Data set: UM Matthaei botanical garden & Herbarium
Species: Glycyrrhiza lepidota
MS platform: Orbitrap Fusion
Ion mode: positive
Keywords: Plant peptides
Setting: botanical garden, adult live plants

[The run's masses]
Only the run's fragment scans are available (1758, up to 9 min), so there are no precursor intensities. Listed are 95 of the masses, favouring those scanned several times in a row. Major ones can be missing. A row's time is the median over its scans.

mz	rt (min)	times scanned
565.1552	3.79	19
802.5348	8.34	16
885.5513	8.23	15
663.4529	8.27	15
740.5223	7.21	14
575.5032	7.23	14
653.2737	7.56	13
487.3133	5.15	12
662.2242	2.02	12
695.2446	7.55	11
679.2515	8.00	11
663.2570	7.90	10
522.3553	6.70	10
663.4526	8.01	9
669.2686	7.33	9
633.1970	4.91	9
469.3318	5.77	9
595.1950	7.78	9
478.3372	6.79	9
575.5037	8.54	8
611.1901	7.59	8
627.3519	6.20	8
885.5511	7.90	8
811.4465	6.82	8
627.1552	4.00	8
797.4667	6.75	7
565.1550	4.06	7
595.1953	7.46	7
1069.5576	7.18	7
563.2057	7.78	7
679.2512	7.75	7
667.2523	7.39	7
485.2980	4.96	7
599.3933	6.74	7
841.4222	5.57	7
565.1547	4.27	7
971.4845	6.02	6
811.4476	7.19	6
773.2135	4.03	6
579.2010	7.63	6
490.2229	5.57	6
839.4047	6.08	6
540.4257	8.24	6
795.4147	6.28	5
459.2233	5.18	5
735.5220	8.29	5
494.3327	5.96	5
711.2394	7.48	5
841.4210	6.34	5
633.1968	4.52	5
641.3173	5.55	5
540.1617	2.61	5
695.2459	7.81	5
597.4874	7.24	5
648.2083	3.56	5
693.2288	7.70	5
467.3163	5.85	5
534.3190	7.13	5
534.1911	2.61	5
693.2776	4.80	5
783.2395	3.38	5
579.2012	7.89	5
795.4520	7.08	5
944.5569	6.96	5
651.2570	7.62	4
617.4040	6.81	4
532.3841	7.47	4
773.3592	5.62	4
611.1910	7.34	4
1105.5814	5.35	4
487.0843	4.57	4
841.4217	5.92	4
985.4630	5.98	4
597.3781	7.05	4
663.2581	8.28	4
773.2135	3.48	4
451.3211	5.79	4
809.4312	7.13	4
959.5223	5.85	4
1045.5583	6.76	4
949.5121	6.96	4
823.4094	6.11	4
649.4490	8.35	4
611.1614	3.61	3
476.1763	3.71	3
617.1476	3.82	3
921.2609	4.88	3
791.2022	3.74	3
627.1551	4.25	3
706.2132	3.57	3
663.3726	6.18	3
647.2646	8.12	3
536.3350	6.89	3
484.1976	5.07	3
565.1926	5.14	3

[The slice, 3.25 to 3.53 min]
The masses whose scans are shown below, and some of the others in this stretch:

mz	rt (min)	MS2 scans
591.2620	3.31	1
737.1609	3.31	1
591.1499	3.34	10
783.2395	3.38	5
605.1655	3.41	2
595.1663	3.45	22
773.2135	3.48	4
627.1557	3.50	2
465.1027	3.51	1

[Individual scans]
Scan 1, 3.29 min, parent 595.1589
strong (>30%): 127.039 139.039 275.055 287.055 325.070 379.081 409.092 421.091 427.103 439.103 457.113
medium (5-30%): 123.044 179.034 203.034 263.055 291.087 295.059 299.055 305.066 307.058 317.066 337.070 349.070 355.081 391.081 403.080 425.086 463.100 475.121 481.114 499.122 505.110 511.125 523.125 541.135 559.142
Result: Tentative composition C25H32NaO15+. A better scan would help confirm this. (p = 0.73).
Peak formulas, by exact mass: 123.044 = C7H7O2+; 127.039 = C6H7O3+; 139.039 = C7H7O3+; 179.034 = C9H7O4+; 203.034 = C11H7O4+; 263.055 = C13H11O6+; 275.055 = C14H11O6+; 287.055 = C15H11O6+; 291.087 = C15H15O6+; 299.055 = C16H11O6+; 305.066 = C15H13O7+; 317.066 = C16H13O7+; 337.070 = C17H14NaO6+; 355.081 = C17H16NaO7+; 391.081 = C22H15O7+; 409.092 = C22H17O8+; 421.091 = C23H17O8+; 425.086 = C22H17O9+; 439.103 = C23H19O9+
Ranked candidates for C25H32O15 [M+Na]+: COc1cc(-c2c(C)cc(OC3OC(CO)C(O)C(O)C3O)cc2OC2OC(CO)C(O)C(O)C2O)oc(=O)c1 12%; something else 88%

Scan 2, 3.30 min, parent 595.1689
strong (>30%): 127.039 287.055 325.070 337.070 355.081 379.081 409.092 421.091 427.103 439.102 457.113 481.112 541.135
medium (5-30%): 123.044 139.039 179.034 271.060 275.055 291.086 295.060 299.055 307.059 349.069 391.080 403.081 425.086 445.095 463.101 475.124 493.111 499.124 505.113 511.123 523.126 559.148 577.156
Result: Neutral formula C27H30O15 ([M+H]+); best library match Vicenin 2, SMILES O=c1cc(-c2ccc(O)cc2)oc2c(C3OC(CO)C(O)C(O)C3O)c(O)c(C3OC(CO)C(O)C(O)C3O)c(O)c12. Class: Phenylpropanoids and polyketides / Flavonoids.
Peak formulas, by exact mass: 287.055 = C15H11O6+; 295.060 = C17H11O5+; 307.059 = C18H11O5+; 325.070 = C18H13O6+; 337.070 = C19H13O6+; 355.081 = C19H15O7+; 427.103 = C22H19O9+; 445.095 = C18H21O13+; 457.113 = C23H21O10+; 463.101 = C25H19O9+; 481.112 = C25H21O10+; 493.111 = C26H21O10+; 499.124 = C25H23O11+; 505.113 = C27H21O10+; 511.123 = C26H23O11+; 523.126 = C27H23O11+; 541.135 = C27H25O12+ (loss of 3 H2O); 559.148 = C27H27O13+ (loss of 2 H2O)

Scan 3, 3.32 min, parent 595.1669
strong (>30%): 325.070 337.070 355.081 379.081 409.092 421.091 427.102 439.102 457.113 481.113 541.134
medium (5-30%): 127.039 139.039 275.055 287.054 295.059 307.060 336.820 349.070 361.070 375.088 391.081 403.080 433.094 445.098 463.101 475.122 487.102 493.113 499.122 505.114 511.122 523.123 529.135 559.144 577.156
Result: C27H30O15, seen as [M+H]+. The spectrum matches Vicenin 2, O=c1cc(-c2ccc(O)cc2)oc2c(C3OC(CO)C(O)C(O)C3O)c(O)c(C3OC(CO)C(O)C(O)C3O)c(O)c12 (MSI level 2). (Phenylpropanoids and polyketides > Flavonoids).
Peak formulas, by exact mass: 287.054 = C15H11O6+; 295.059 = C17H11O5+; 307.060 = C18H11O5+; 325.070 = C18H13O6+; 337.070 = C19H13O6+; 355.081 = C19H15O7+; 427.102 = C22H19O9+; 433.094 = C24H17O8+; 445.098 = C18H21O13+; 457.113 = C23H21O10+; 463.101 = C25H19O9+; 481.113 = C25H21O10+; 493.113 = C26H21O10+; 499.122 = C25H23O11+; 505.114 = C27H21O10+; 511.122 = C26H23O11+; 523.123 = C27H23O11+; 541.134 = C27H25O12+ (loss of 3 H2O); 559.144 = C27H27O13+ (loss of 2 H2O)

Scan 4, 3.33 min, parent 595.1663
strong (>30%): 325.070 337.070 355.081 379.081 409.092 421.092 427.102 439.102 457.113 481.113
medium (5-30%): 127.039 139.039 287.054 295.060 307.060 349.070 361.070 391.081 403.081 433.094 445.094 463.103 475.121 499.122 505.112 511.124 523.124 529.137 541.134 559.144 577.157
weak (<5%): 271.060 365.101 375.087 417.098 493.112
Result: Vicenin 2, C27H30O15, [M+H]+, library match (level 2). SMILES O=c1cc(-c2ccc(O)cc2)oc2c(C3OC(CO)C(O)C(O)C3O)c(O)c(C3OC(CO)C(O)C(O)C3O)c(O)c12. Belongs to Flavonoids.
Peak formulas, by exact mass: 287.054 = C15H11O6+; 295.060 = C17H11O5+; 307.060 = C18H11O5+; 325.070 = C18H13O6+; 337.070 = C19H13O6+; 355.081 = C19H15O7+; 365.101 = C21H17O6+; 427.102 = C22H19O9+; 433.094 = C24H17O8+; 445.094 = C25H17O8+; 457.113 = C23H21O10+; 463.103 = C25H19O9+; 475.121 = C23H23O11+; 481.113 = C25H21O10+; 493.112 = C26H21O10+; 499.122 = C25H23O11+; 505.112 = C27H21O10+; 511.124 = C26H23O11+; 523.124 = C27H23O11+; 541.134 = C27H25O12+ (loss of 3 H2O); 559.144 = C27H27O13+ (loss of 2 H2O)

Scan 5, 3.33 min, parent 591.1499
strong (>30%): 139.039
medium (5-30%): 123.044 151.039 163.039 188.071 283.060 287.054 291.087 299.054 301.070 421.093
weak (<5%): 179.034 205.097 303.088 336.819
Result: Likely formula C31H26O12 ([M+H]+, ion C31H27O12+). (p = 0.97). Likely class: Flavonoids.
Peak formulas, by exact mass: 123.044 = C7H7O2+; 139.039 = C7H7O3+; 151.039 = C8H7O3+; 163.039 = C9H7O3+; 283.060 = C16H11O5+; 287.054 = C15H11O6+; 291.087 = C15H15O6+; 299.054 = C16H11O6+; 301.070 = C16H13O6+; 421.093 = C23H17O8+

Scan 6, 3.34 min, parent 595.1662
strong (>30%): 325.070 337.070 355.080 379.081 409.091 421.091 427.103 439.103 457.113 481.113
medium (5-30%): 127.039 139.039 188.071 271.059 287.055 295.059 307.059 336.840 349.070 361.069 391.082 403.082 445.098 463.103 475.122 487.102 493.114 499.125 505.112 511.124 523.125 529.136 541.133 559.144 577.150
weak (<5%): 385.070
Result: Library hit: Vicenin 2; C27H30O15; [M+H]+; O=c1cc(-c2ccc(O)cc2)oc2c(C3OC(CO)C(O)C(O)C3O)c(O)c(C3OC(CO)C(O)C(O)C3O)c(O)c12. Belongs to Phenylpropanoids and polyketides > Flavonoids.
Peak formulas, by exact mass: 287.055 = C15H11O6+; 295.059 = C17H11O5+; 307.059 = C18H11O5+; 325.070 = C18H13O6+; 337.070 = C19H13O6+; 355.080 = C19H15O7+; 427.103 = C22H19O9+; 445.098 = C18H21O13+; 457.113 = C23H21O10+; 463.103 = C25H19O9+; 481.113 = C25H21O10+; 493.114 = C26H21O10+; 499.125 = C25H23O11+; 505.112 = C27H21O10+; 511.124 = C26H23O11+; 523.125 = C27H23O11+; 541.133 = C27H25O12+ (loss of 3 H2O); 559.144 = C27H27O13+ (loss of 2 H2O)

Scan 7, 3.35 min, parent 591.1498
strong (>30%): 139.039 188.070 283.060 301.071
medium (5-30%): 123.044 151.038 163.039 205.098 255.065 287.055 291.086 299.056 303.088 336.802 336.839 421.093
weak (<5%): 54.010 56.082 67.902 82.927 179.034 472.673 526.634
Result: Likely formula C31H26O12 ([M+H]+, ion C31H27O12+). (p = 0.96). Likely class: Flavonoids.
Peak formulas, by exact mass: 123.044 = C7H7O2+; 139.039 = C7H7O3+; 151.038 = C8H7O3+; 163.039 = C9H7O3+; 255.065 = C15H11O4+; 283.060 = C16H11O5+; 287.055 = C15H11O6+; 291.086 = C15H15O6+; 299.056 = C16H11O6+; 301.071 = C16H13O6+; 303.088 = C16H15O6+; 421.093 = C23H17O8+

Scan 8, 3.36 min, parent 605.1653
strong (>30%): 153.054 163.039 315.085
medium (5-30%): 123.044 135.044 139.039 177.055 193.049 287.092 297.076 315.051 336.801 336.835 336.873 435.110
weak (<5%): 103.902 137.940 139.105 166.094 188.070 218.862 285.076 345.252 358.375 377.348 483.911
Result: Likely formula C32H28O12 ([M+H]+, ion C32H29O12+). (p = 0.85).
Peak formulas, by exact mass: 123.044 = C7H7O2+; 135.044 = C8H7O2+; 139.039 = C7H7O3+; 153.054 = C8H9O3+; 163.039 = C9H7O3+; 177.055 = C10H9O3+; 193.049 = C10H9O4+; 285.076 = C16H13O5+; 287.092 = C16H15O5+; 297.076 = C17H13O5+; 315.051 = C16H11O7+; 315.085 = C17H15O6+; 435.110 = C24H19O8+

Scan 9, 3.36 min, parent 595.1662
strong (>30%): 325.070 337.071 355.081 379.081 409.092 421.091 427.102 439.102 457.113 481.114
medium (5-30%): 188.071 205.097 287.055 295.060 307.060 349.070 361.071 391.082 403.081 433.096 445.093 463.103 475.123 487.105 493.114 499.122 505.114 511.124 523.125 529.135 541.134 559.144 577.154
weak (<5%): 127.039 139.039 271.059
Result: Vicenin 2, C27H30O15, [M+H]+, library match (level 2). SMILES O=c1cc(-c2ccc(O)cc2)oc2c(C3OC(CO)C(O)C(O)C3O)c(O)c(C3OC(CO)C(O)C(O)C3O)c(O)c12. Belongs to Phenylpropanoids and polyketides / Flavonoids.
Peak formulas, by exact mass: 287.055 = C15H11O6+; 295.060 = C17H11O5+; 307.060 = C18H11O5+; 325.070 = C18H13O6+; 337.071 = C19H13O6+; 355.081 = C19H15O7+; 427.102 = C22H19O9+; 433.096 = C17H21O13+; 445.093 = C25H17O8+; 457.113 = C23H21O10+; 463.103 = C25H19O9+; 481.114 = C25H21O10+; 493.114 = C26H21O10+; 499.122 = C25H23O11+; 505.114 = C27H21O10+; 511.124 = C26H23O11+; 523.125 = C27H23O11+; 541.134 = C27H25O12+ (loss of 3 H2O); 559.144 = C27H27O13+ (loss of 2 H2O)

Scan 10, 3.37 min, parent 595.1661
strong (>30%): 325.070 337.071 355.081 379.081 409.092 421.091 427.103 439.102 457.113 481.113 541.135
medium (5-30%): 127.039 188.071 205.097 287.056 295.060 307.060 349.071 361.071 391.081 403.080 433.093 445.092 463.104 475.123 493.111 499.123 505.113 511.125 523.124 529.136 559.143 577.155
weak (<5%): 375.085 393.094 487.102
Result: [M+H]+ of Vicenin 2 (C27H30O15); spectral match. O=c1cc(-c2ccc(O)cc2)oc2c(C3OC(CO)C(O)C(O)C3O)c(O)c(C3OC(CO)C(O)C(O)C3O)c(O)c12. (Flavonoids).
Peak formulas, by exact mass: 287.056 = C15H11O6+; 295.060 = C17H11O5+; 307.060 = C18H11O5+; 325.070 = C18H13O6+; 337.071 = C19H13O6+; 355.081 = C19H15O7+; 427.103 = C22H19O9+; 433.093 = C24H17O8+; 445.092 = C25H17O8+; 457.113 = C23H21O10+; 463.104 = C25H19O9+; 481.113 = C25H21O10+; 493.111 = C26H21O10+; 499.123 = C25H23O11+; 505.113 = C27H21O10+; 511.125 = C26H23O11+; 523.124 = C27H23O11+; 541.135 = C27H25O12+ (loss of 3 H2O); 559.143 = C27H27O13+ (loss of 2 H2O)

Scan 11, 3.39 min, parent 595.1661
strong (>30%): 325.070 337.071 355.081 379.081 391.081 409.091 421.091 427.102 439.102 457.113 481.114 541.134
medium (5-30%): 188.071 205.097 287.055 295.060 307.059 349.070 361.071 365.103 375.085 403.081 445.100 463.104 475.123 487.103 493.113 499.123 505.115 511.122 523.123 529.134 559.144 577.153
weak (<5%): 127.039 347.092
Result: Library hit: Vicenin 2; C27H30O15; [M+H]+; c1(=O)cc(-c2ccc(O)cc2)oc2c(C3OC(CO)C(O)C(O)C3O)c(O)c(C3OC(CO)C(O)C(O)C3O)c(O)c12. Compound class: Phenylpropanoids and polyketides > Flavonoids.
Peak formulas, by exact mass: 287.055 = C15H11O6+; 295.060 = C17H11O5+; 307.059 = C18H11O5+; 325.070 = C18H13O6+; 337.071 = C19H13O6+; 355.081 = C19H15O7+; 365.103 = C21H17O6+; 427.102 = C22H19O9+; 445.100 = C18H21O13+; 457.113 = C23H21O10+; 463.104 = C25H19O9+; 481.114 = C25H21O10+; 493.113 = C26H21O10+; 499.123 = C25H23O11+; 505.115 = C27H21O10+; 511.122 = C26H23O11+; 523.123 = C27H23O11+; 541.134 = C27H25O12+ (loss of 3 H2O); 559.144 = C27H27O13+ (loss of 2 H2O)

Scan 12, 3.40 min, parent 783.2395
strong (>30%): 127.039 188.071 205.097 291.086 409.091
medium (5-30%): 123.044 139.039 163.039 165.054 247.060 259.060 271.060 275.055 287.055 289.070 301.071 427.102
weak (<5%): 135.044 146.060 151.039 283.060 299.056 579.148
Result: Tentative composition C41H39N2O14+. (p = 0.68).
Peak formulas, by exact mass: 123.044 = C7H7O2+; 127.039 = C6H7O3+; 139.039 = C7H7O3+; 163.039 = C9H7O3+; 165.054 = C9H9O3+; 188.071 = C11H10NO2+; 205.097 = C11H13N2O2+; 247.060 = C13H11O5+; 259.060 = C14H11O5+; 271.060 = C15H11O5+; 275.055 = C14H11O6+; 283.060 = C16H11O5+; 287.055 = C15H11O6+; 289.070 = C15H13O6+; 291.086 = C15H15O6+; 299.056 = C16H11O6+; 301.071 = C16H13O6+; 409.091 = C22H17O8+; 427.102 = C22H19O9+

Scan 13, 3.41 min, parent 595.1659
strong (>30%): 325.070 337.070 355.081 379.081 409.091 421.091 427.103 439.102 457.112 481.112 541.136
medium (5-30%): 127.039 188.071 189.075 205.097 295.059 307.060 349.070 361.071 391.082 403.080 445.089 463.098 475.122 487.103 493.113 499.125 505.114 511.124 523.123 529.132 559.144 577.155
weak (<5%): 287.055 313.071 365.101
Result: [M+H]+ of Vicenin 2 (C27H30O15); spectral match. O=c1cc(-c2ccc(O)cc2)oc2c(C3OC(CO)C(O)C(O)C3O)c(O)c(C3OC(CO)C(O)C(O)C3O)c(O)c12. Compound class: Phenylpropanoids and polyketides > Flavonoids.
Peak formulas, by exact mass: 287.055 = C15H11O6+; 295.059 = C17H11O5+; 307.060 = C18H11O5+; 313.071 = C17H13O6+; 325.070 = C18H13O6+; 337.070 = C19H13O6+; 355.081 = C19H15O7+; 365.101 = C21H17O6+; 427.103 = C22H19O9+; 457.112 = C23H21O10+; 481.112 = C25H21O10+; 493.113 = C26H21O10+; 499.125 = C25H23O11+; 505.114 = C27H21O10+; 511.124 = C26H23O11+; 523.123 = C27H23O11+; 541.136 = C27H25O12+ (loss of 3 H2O); 559.144 = C27H27O13+ (loss of 2 H2O)

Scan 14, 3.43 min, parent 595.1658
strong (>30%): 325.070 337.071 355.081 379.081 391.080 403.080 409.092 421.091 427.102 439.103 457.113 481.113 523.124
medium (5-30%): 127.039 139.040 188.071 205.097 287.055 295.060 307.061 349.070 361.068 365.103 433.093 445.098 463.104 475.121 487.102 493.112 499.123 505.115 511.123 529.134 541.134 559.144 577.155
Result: Putatively Vicenin 2 (C27H30O15, [M+H]+): Oc1c(C2OC(CO)C(O)C(O)C2O)c(O)c(C2OC(CO)C(O)C(O)C2O)c2oc(-c3ccc(O)cc3)cc(=O)c12. Belongs to Flavonoids.
Peak formulas, by exact mass: 287.055 = C15H11O6+; 295.060 = C17H11O5+; 307.061 = C18H11O5+; 325.070 = C18H13O6+; 337.071 = C19H13O6+; 355.081 = C19H15O7+; 365.103 = C21H17O6+; 427.102 = C22H19O9+; 433.093 = C24H17O8+; 445.098 = C18H21O13+; 457.113 = C23H21O10+; 463.104 = C25H19O9+; 475.121 = C23H23O11+; 481.113 = C25H21O10+; 493.112 = C26H21O10+; 499.123 = C25H23O11+; 505.115 = C27H21O10+; 511.123 = C26H23O11+; 523.124 = C27H23O11+; 541.134 = C27H25O12+ (loss of 3 H2O); 559.144 = C27H27O13+ (loss of 2 H2O)

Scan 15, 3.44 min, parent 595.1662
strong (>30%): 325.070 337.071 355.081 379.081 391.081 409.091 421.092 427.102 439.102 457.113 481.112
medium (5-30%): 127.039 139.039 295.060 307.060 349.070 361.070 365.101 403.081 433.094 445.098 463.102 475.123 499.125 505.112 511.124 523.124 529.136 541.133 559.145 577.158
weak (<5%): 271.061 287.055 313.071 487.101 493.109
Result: [M+H]+ of Vicenin 2 (C27H30O15); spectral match. O=c1cc(-c2ccc(O)cc2)oc2c(C3OC(CO)C(O)C(O)C3O)c(O)c(C3OC(CO)C(O)C(O)C3O)c(O)c12. (Flavonoids).
Peak formulas, by exact mass: 287.055 = C15H11O6+; 295.060 = C17H11O5+; 307.060 = C18H11O5+; 313.071 = C17H13O6+; 325.070 = C18H13O6+; 337.071 = C19H13O6+; 355.081 = C19H15O7+; 365.101 = C21H17O6+; 427.102 = C22H19O9+; 433.094 = C24H17O8+; 445.098 = C18H21O13+; 457.113 = C23H21O10+; 463.102 = C25H19O9+; 481.112 = C25H21O10+; 499.125 = C25H23O11+; 505.112 = C27H21O10+; 511.124 = C26H23O11+; 523.124 = C27H23O11+; 541.133 = C27H25O12+ (loss of 3 H2O); 559.145 = C27H27O13+ (loss of 2 H2O)

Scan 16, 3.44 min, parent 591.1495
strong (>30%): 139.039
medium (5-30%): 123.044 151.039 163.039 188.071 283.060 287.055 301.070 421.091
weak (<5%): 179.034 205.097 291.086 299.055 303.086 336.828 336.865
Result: Likely formula C31H26O12 ([M+H]+, ion C31H27O12+). (p = 0.97). Likely class: Flavonoids.
Peak formulas, by exact mass: 123.044 = C7H7O2+; 139.039 = C7H7O3+; 151.039 = C8H7O3+; 163.039 = C9H7O3+; 179.034 = C9H7O4+; 283.060 = C16H11O5+; 287.055 = C15H11O6+; 291.086 = C15H15O6+; 301.070 = C16H13O6+; 421.091 = C23H17O8+

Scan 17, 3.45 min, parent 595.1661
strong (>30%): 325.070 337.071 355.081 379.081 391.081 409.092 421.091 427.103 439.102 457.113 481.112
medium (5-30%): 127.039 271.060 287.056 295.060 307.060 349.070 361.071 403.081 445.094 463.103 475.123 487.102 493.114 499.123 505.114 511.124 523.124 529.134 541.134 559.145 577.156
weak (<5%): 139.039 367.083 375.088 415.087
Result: [M+H]+, C27H30O15, O=c1cc(-c2ccc(O)cc2)oc2c(C3OC(CO)C(O)C(O)C3O)c(O)c(C3OC(CO)C(O)C(O)C3O)c(O)c12, Vicenin 2 [level 2]. Belongs to Phenylpropanoids and polyketides / Flavonoids.
Peak formulas, by exact mass: 287.056 = C15H11O6+; 295.060 = C17H11O5+; 307.060 = C18H11O5+; 325.070 = C18H13O6+; 337.071 = C19H13O6+; 355.081 = C19H15O7+; 367.083 = C20H15O7+; 427.103 = C22H19O9+; 445.094 = C25H17O8+; 457.113 = C23H21O10+; 463.103 = C25H19O9+; 481.112 = C25H21O10+; 493.114 = C26H21O10+; 499.123 = C25H23O11+; 505.114 = C27H21O10+; 511.124 = C26H23O11+; 523.124 = C27H23O11+; 541.134 = C27H25O12+ (loss of 3 H2O); 559.145 = C27H27O13+ (loss of 2 H2O)

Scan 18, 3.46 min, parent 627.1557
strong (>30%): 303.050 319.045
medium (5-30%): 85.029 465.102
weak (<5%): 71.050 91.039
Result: Likely formula C27H30O17 ([M+H]+, ion C27H31O17+). (p = 0.97). Likely class: Flavonoids.
Peak formulas, by exact mass: 85.029 = C4H5O2+; 303.050 = C15H11O7+; 319.045 = C15H11O8+; 465.102 = C21H21O12+

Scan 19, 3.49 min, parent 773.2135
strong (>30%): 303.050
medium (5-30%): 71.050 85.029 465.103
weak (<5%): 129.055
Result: Likely formula C33H40O21 ([M+H]+, ion C33H41O21+). (p = 1.00). Likely class: Flavonoids.
Peak formulas, by exact mass: 71.050 = C4H7O+; 85.029 = C4H5O2+; 303.050 = C15H11O7+; 465.103 = C21H21O12+
Ranked candidates for C33H40O21 [M+H]+: CC1OC(OC2C(Oc3c(-c4ccc(O)c(O)c4)oc4cc(OC5OC(CO)C(O)C(O)C5O)cc(O)c4c3=O)OC(CO)C(O)C2O)C(O)C(O)C1O 8%; CC1OC(OCC2OC(Oc3c(-c4ccc(O)cc4)oc4cc(O)c(OC5OC(CO)C(O)C(O)C5O)c(O)c4c3=O)C(O)C(O)C2O)C(O)C(O)C1O 4%; CC1OC(OCC2OC(Oc3cc(O)c4c(=O)c(OC5OC(CO)C(O)C(O)C5O)c(-c5ccc(O)c(O)c5)oc4c3)C(O)C(O)C2O)C(O)C(O)C1O 3%; something else 85%

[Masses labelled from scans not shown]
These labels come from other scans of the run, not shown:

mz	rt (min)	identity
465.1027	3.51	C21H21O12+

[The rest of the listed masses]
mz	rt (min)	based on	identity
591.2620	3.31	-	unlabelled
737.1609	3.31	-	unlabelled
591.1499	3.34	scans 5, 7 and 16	probably C31H26O12 [M+H]+
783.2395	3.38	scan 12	tentatively C41H39N2O14+
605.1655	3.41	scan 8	probably C32H28O12 [M+H]+
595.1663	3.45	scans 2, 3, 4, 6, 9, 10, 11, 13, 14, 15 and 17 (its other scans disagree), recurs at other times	putatively Vicenin 2, C27H30O15 [M+H]+ (perhaps background, or a peak's tail)
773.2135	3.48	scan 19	probably C33H40O21 [M+H]+
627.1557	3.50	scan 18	probably C27H30O17 [M+H]+